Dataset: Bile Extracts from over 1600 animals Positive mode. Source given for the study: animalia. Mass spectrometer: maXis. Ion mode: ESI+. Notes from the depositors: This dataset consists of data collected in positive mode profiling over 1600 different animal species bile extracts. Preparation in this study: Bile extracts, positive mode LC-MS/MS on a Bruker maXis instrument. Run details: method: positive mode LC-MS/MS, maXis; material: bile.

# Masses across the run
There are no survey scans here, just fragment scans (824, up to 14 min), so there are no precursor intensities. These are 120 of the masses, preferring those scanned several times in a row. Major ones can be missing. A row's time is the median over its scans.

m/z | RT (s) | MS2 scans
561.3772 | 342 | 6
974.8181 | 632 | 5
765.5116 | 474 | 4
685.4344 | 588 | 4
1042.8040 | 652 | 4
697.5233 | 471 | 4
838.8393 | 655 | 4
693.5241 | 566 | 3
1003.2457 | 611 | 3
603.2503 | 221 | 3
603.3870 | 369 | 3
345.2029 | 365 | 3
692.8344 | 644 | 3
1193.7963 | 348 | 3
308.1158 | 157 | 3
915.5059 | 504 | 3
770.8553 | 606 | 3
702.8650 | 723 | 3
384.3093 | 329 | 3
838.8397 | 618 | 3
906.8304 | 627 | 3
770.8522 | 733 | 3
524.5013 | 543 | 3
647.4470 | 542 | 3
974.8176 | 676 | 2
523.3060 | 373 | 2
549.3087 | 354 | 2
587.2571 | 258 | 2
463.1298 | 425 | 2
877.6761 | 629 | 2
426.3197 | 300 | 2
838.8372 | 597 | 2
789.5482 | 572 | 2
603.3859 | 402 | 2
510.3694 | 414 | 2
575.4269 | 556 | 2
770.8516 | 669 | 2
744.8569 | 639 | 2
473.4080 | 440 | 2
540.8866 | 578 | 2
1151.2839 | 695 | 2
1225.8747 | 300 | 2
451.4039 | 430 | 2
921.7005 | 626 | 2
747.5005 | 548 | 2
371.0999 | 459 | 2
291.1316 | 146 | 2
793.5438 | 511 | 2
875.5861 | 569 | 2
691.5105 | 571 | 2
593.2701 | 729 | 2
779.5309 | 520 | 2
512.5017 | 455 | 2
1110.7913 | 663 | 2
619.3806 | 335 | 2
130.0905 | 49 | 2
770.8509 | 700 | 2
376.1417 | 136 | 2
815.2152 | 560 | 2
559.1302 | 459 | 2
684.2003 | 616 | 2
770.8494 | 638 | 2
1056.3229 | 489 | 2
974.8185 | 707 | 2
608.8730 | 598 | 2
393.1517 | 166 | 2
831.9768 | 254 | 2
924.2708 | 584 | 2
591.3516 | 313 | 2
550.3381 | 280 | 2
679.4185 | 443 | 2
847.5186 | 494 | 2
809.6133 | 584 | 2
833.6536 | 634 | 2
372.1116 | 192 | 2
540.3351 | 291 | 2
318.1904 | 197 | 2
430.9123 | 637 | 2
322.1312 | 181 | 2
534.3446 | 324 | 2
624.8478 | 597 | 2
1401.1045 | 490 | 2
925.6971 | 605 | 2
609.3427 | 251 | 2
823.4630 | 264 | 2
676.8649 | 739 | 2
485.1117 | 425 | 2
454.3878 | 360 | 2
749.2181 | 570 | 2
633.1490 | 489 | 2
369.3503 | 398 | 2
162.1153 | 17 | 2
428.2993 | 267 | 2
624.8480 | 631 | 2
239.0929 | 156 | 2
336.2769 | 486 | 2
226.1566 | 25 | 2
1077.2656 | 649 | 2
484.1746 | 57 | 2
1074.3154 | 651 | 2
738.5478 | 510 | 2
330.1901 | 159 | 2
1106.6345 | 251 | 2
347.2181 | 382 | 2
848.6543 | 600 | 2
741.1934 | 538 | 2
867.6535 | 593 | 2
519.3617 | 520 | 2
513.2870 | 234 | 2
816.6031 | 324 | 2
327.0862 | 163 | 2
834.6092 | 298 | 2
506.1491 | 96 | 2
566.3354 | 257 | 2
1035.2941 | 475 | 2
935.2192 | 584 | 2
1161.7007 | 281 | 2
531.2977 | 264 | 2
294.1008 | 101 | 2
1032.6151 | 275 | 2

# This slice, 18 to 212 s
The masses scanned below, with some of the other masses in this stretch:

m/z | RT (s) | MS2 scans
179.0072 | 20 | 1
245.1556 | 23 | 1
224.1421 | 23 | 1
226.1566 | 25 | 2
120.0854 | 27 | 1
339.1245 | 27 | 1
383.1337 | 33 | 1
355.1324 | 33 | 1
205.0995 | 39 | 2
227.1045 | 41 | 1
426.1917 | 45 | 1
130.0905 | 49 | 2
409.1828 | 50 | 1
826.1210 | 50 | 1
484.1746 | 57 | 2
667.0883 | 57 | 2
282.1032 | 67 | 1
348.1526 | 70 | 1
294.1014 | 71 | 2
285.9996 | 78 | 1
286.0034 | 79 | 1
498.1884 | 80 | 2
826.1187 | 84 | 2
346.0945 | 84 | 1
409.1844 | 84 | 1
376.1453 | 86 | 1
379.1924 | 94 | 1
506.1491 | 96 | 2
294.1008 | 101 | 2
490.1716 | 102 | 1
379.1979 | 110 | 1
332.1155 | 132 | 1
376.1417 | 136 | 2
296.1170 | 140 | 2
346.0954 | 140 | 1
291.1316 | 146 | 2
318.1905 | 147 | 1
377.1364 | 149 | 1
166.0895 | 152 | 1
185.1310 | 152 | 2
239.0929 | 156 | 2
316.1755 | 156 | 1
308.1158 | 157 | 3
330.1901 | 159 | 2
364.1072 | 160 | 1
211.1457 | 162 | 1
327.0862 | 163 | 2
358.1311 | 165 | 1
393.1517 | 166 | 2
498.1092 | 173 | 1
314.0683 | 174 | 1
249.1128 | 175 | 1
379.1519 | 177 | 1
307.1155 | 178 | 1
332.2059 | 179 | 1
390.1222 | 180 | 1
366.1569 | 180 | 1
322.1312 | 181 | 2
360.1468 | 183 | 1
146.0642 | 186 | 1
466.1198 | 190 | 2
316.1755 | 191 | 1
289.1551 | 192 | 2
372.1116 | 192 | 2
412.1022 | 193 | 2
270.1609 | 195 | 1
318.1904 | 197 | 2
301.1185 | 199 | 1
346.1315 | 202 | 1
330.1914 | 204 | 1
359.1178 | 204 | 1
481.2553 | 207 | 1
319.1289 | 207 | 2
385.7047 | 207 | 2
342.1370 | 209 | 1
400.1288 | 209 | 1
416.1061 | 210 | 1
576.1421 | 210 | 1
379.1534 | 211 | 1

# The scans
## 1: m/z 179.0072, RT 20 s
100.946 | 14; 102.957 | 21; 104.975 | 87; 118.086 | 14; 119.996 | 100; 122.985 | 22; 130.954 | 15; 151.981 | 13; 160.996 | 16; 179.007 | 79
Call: Neutral losses: H2O to 160.996. No confident formula. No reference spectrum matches.

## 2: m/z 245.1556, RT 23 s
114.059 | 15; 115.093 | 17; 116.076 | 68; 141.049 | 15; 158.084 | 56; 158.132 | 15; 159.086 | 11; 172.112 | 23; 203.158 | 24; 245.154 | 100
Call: No confident formula. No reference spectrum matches.

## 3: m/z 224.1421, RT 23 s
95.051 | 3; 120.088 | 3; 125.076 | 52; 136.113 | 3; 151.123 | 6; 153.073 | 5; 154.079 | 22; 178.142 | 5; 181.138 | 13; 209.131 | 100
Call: Neutral losses: HNCO to 181.138. No confident formula. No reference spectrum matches.

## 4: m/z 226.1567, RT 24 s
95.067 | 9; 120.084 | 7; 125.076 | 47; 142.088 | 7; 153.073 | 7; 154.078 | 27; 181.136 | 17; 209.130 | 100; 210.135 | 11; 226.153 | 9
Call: Ion formula C11H20N3O2+; adduct and structure open. This scan alone may not settle the call.

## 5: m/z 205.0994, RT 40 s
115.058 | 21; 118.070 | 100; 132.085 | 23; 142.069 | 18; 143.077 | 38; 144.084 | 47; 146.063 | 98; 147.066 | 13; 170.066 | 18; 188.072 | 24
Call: Ion C11H13N2O2+, likely [M+H]+ of C11H12N2O2; structure open. Some main peaks are unassigned, so the spectrum may be mixed.

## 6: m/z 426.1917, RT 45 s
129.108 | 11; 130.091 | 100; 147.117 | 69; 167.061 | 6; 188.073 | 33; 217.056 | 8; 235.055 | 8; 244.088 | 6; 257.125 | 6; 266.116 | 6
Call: By mass alone: 147.117 C11H15+. No confident formula. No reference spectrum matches.

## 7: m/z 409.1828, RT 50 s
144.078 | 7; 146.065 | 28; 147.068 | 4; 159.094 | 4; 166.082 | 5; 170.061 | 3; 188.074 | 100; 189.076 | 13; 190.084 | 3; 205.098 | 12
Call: Ion formula C22H25N4O4+; adduct and structure open. Some main peaks are unassigned, so the spectrum may be mixed.

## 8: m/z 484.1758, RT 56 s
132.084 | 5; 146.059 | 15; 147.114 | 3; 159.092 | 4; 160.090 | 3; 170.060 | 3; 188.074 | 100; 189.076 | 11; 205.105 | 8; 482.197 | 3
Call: Tentative composition C18H31KN5O8+. Another ion of the same compound would help confirm this.

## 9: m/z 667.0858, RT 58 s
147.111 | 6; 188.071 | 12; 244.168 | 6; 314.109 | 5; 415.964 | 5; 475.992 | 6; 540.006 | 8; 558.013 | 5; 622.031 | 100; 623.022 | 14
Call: Neutral losses: C2H7N to 622.031. No confident formula. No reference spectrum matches.

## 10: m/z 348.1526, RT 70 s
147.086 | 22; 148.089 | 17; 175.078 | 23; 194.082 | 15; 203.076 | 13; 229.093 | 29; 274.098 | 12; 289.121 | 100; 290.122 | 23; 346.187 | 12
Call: Tentative composition C15H23N3NaO5+. Another ion of the same compound would help confirm this. Some main peaks are unassigned, so the spectrum may be mixed.

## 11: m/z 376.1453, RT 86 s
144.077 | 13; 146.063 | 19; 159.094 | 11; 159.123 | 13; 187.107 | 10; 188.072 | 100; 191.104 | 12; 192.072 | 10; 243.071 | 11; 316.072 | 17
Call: Tentative composition C18H22N3O6+. Another ion of the same compound would help confirm this. (p = 0.51).
Peaks:
  188.072 C11H10NO2+
  187.107 C8H15N2O3+
  144.077 C5H10N3O2+

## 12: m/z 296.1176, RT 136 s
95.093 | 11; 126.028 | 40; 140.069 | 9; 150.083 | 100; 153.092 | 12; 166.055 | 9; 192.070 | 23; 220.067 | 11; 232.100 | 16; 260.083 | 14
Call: Neutral losses: CH2O2 + H2O to 232.100. No confident formula. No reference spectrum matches.

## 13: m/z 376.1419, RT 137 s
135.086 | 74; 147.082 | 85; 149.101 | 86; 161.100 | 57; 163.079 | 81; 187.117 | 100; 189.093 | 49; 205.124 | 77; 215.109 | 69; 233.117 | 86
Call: Tentative composition C16H26NO7S+. This scan alone may not settle the call. (p = 0.79).
Peaks:
  233.117 C14H17O3+
  215.109 C11H19O2S+
  189.093 C9H17O2S+
  163.079 C7H15O2S+
  161.100 C8H17OS+
  149.101 C7H17OS+
  147.082 C7H15OS+

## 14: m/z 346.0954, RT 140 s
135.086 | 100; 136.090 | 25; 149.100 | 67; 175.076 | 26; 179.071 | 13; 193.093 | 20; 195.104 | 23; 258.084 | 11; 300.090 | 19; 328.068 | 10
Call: Neutral losses: CH2O2 to 300.090. No confident formula. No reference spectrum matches.

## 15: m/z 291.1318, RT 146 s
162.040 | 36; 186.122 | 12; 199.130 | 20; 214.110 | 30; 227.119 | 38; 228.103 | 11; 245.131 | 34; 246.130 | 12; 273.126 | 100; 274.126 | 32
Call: Tentative composition C15H19N2O4+.

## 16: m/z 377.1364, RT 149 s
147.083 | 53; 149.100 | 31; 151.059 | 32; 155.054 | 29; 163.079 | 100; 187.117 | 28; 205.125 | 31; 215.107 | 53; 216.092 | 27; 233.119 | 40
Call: No confident formula. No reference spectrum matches.

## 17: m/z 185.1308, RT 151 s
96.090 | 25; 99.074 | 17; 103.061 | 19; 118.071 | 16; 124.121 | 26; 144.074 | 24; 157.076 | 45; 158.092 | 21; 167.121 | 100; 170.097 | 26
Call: Neutral losses: H2O to 167.121. No confident formula. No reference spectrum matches.

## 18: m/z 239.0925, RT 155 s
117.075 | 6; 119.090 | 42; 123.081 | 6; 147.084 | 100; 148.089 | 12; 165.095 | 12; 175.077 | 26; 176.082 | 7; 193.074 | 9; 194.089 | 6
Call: Ion formula C12H15O5+; adduct and structure open. This scan alone may not settle the call. Some main peaks are unassigned, so the spectrum may be mixed.

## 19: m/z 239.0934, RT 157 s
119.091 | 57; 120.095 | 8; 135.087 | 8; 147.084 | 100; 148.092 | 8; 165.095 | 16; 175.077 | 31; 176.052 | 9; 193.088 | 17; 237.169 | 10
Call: Neutral losses: CH2O2 to 193.088, CH2O2 + H2O to 175.077, C2H2O3 to 165.095. No confident formula. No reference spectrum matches.

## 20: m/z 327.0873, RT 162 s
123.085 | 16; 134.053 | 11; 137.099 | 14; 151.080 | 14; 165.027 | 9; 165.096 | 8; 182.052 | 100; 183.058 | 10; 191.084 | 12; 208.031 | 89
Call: Tentative composition C11H15N6O4S+. This scan alone may not settle the call. (p = 0.73).
Chance of each structure for C11H14N6O4S [M+H]+:
  CSc1nc(NC(=O)NC(C(=O)O)C(C)O)c2[nH]cnc2n1: 31%
  other: 69%

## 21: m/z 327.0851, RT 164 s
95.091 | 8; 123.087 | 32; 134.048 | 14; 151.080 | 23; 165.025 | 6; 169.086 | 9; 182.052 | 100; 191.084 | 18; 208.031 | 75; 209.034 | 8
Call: Tentative composition C11H15N6O4S+. This scan alone may not settle the call.

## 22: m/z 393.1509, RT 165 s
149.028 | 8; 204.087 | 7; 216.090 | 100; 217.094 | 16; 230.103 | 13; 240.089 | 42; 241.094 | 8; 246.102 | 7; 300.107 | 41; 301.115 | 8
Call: [M+H]+ of C16H20N6O6; best candidate, uncertain: COC(=O)NC(C(=O)OC)C(O)Cc1c(C)nc2n(C)c3nc[nH]c3c(=O)n12. (p = 0.64). Class: Carboxylic acids and derivatives.
Peaks:
  301.115 C11H17N4O6+
  300.107 C14H14N5O3+
Chance of each structure for C16H20N6O6 [M+H]+:
  COC(=O)NC(C(=O)OC)C(O)Cc1c(C)nc2n(C)c3nc[nH]c3c(=O)n12: 64%
  COC(=O)NC(CC(O)c1c(C)nc2n(C)c3nc[nH]c3c(=O)n12)C(=O)OC (in silico): 3%
  other: 33%

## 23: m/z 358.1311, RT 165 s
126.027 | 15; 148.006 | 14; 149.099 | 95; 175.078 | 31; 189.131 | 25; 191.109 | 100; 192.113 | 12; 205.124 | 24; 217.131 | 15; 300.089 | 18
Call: Ranked ion formulas (unconfirmed): C16H24NO6S+, score 0.34. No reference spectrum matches.

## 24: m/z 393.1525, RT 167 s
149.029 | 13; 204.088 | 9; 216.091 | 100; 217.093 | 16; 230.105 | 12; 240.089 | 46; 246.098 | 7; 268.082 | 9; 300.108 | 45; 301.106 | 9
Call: [M+H]+ of C16H20N6O6; best candidate, uncertain: COC(=O)NC(C(=O)OC)C(O)Cc1c(C)nc2n(C)c3nc[nH]c3c(=O)n12. (p = 0.62).
Peaks:
  301.106 C13H13N6O3+
  300.108 C14H14N5O3+
  204.088 C9H10N5O+
Chance of each structure for C16H20N6O6 [M+H]+:
  COC(=O)NC(C(=O)OC)C(O)Cc1c(C)nc2n(C)c3nc[nH]c3c(=O)n12: 62%
  COC(=O)NC(CC(O)c1c(C)nc2n(C)c3nc[nH]c3c(=O)n12)C(=O)OC (in silico): 3%
  other: 35%

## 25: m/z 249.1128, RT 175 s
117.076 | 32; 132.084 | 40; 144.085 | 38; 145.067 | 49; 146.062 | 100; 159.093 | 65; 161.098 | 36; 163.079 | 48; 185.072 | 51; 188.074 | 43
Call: No confident formula. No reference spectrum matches.

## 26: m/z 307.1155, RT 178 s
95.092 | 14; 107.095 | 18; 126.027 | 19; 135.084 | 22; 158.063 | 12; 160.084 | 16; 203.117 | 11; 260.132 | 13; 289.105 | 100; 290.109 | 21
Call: Neutral losses: H2O to 289.105. No confident formula. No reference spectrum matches.

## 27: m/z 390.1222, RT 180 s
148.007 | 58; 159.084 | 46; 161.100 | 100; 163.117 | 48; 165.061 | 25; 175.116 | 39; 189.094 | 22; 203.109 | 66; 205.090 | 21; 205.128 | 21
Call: No confident formula. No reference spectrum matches.

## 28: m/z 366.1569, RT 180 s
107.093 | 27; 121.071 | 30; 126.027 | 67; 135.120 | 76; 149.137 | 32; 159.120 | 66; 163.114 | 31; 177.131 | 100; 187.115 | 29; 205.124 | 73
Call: No confident formula. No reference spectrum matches.

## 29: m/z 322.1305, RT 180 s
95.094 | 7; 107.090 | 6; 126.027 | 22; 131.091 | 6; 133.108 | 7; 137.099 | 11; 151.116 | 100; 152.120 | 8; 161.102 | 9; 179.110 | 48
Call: Ion formula C13H24NO6S+; adduct and structure open. This scan alone may not settle the call. Some main peaks are unassigned, so the spectrum may be mixed.

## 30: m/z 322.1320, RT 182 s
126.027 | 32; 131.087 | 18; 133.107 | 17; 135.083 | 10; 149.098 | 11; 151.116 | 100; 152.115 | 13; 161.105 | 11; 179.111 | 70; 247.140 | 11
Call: Ion formula C13H24NO6S+; adduct and structure open. This scan alone may not settle the call.

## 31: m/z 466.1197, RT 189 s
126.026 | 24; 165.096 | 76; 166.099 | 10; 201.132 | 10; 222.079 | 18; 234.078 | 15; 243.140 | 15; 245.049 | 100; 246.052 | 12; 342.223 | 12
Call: Ion C18H28NO9S2+, likely [M+H]+ of C18H27NO9S2; structure open. This scan alone may not settle the call. (p = 0.89).
Peaks:
  234.078 C9H16NO4S+
  222.079 C8H16NO4S+
  201.132 C11H21OS+
Chance of each structure for C18H27NO9S2 [M+H]+:
  Cc1c(C)c2c(c(C)c1OS(=O)(=O)O)CCC(C)(CCC(=O)NCCS(=O)(=O)O)O2 (in silico): 20%
  other: 80%

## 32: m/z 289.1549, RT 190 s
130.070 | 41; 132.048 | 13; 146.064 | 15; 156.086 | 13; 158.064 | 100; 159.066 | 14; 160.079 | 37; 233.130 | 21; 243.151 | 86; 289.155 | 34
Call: Tentative composition C16H21N2O3+. This scan alone may not settle the call. Some main peaks are unassigned, so the spectrum may be mixed.

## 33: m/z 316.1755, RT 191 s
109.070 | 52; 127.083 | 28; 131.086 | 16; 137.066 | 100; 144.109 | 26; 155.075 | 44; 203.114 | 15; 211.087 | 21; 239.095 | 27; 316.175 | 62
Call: Tentative composition C15H26NO6+. This scan alone may not settle the call. Some main peaks are unassigned, so the spectrum may be mixed.

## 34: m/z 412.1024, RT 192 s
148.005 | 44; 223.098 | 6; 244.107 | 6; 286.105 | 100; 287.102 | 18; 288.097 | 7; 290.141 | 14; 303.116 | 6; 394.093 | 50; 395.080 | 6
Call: Neutral losses: H2O to 394.093. Ranked ion formulas (unconfirmed): C18H22NO8S+, score 0.14. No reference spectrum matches.

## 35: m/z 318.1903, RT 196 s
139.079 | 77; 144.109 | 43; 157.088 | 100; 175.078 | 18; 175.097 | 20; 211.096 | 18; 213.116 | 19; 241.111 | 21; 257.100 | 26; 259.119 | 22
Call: Neutral losses: C3H9N to 259.119. No confident formula. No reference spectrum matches.

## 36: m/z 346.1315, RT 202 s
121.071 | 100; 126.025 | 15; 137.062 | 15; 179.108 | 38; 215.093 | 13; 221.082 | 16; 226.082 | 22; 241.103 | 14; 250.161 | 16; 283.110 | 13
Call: Tentative composition C13H25NNaO6S+. Another ion of the same compound would help confirm this. (p = 0.55).
Peaks:
  241.103 C10H18NaO5+
  221.082 C9H17O4S+
  215.093 C10H15O5+
  179.108 C8H19O2S+
  137.062 C5H13O2S+

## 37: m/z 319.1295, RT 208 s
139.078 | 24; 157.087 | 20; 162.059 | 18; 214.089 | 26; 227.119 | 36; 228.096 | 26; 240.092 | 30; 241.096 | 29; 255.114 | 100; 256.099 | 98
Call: Ion C16H19N2O5+, likely [M+H]+ of C16H18N2O5; structure open. (p = 0.88).
Peaks:
  256.099 C15H14NO3+
  255.114 C15H15N2O2+
  241.096 C14H13N2O2+
  227.119 C14H15N2O+
  157.087 C8H13O3+

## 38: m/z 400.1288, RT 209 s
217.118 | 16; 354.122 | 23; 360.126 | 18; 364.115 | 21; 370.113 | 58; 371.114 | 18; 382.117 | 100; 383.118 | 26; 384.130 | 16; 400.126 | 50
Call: Neutral losses: H2O to 382.117, CH2O2 to 354.122. No confident formula. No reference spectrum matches.

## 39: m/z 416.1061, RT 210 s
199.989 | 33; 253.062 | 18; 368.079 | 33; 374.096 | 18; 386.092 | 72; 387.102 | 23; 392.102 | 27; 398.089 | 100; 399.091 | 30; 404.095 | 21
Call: Neutral losses: C2H2O to 374.096. No confident formula. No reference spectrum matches.

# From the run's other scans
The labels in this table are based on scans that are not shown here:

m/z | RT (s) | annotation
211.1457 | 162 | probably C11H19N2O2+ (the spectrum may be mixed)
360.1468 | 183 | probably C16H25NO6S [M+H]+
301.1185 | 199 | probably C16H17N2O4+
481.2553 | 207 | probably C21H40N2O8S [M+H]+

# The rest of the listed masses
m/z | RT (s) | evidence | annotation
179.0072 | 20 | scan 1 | unknown
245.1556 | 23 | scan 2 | unknown
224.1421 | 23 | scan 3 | unknown
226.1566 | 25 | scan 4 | probably C11H20N3O2+
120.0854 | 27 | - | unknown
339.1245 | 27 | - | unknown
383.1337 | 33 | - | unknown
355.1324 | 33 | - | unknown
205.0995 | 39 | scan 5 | probably C11H12N2O2 [M+H]+ (the spectrum may be mixed)
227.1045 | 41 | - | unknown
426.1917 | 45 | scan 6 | unknown
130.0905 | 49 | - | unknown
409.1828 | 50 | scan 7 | probably C22H25N4O4+ (the spectrum may be mixed)
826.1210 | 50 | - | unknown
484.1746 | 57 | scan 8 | tentatively C18H31KN5O8+
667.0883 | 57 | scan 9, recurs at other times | unknown (perhaps background, or a peak's tail)
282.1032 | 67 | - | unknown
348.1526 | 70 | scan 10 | tentatively C15H23N3NaO5+ (the spectrum may be mixed)
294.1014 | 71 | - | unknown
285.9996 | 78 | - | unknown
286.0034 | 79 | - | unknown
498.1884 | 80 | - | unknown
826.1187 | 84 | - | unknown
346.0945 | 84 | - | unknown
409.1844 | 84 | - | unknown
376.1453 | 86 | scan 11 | tentatively C18H22N3O6+
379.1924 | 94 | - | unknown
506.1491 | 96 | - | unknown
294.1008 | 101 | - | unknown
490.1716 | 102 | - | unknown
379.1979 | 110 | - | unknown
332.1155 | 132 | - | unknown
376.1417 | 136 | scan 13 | tentatively C16H26NO7S+
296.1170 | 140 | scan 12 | unknown
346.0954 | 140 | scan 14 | unknown
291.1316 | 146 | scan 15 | tentatively C15H19N2O4+
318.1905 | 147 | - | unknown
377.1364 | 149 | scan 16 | unknown
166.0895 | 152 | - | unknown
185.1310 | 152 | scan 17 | unknown
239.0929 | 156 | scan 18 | probably C12H15O5+ (the spectrum may be mixed)
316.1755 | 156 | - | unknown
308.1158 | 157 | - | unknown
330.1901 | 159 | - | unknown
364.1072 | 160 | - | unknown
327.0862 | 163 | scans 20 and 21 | tentatively C11H15N6O4S+
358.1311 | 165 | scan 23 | unknown
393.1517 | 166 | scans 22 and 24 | tentatively COC(=O)NC(C(=O)OC)C(O)Cc1c(C)nc2n(C)c3nc[nH]c3c(=O)n12, C16H20N6O6 [M+H]+
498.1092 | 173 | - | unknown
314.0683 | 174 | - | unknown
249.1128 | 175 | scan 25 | unknown
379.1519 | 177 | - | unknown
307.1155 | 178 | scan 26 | unknown
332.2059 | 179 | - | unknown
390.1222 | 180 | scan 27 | unknown
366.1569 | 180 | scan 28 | unknown
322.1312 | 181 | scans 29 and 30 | probably C13H24NO6S+ (the spectrum may be mixed)
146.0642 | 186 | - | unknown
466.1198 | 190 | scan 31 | probably C18H27NO9S2 [M+H]+
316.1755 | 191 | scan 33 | tentatively C15H26NO6+ (the spectrum may be mixed)
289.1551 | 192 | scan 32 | tentatively C16H21N2O3+ (the spectrum may be mixed)
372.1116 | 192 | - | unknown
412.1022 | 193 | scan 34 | unknown
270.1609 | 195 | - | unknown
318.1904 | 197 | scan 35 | unknown
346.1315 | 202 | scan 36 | tentatively C13H25NNaO6S+
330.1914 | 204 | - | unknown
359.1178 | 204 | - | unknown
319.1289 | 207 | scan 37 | probably C16H18N2O5 [M+H]+
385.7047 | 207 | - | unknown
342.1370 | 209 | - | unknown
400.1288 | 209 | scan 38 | unknown
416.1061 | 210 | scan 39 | unknown
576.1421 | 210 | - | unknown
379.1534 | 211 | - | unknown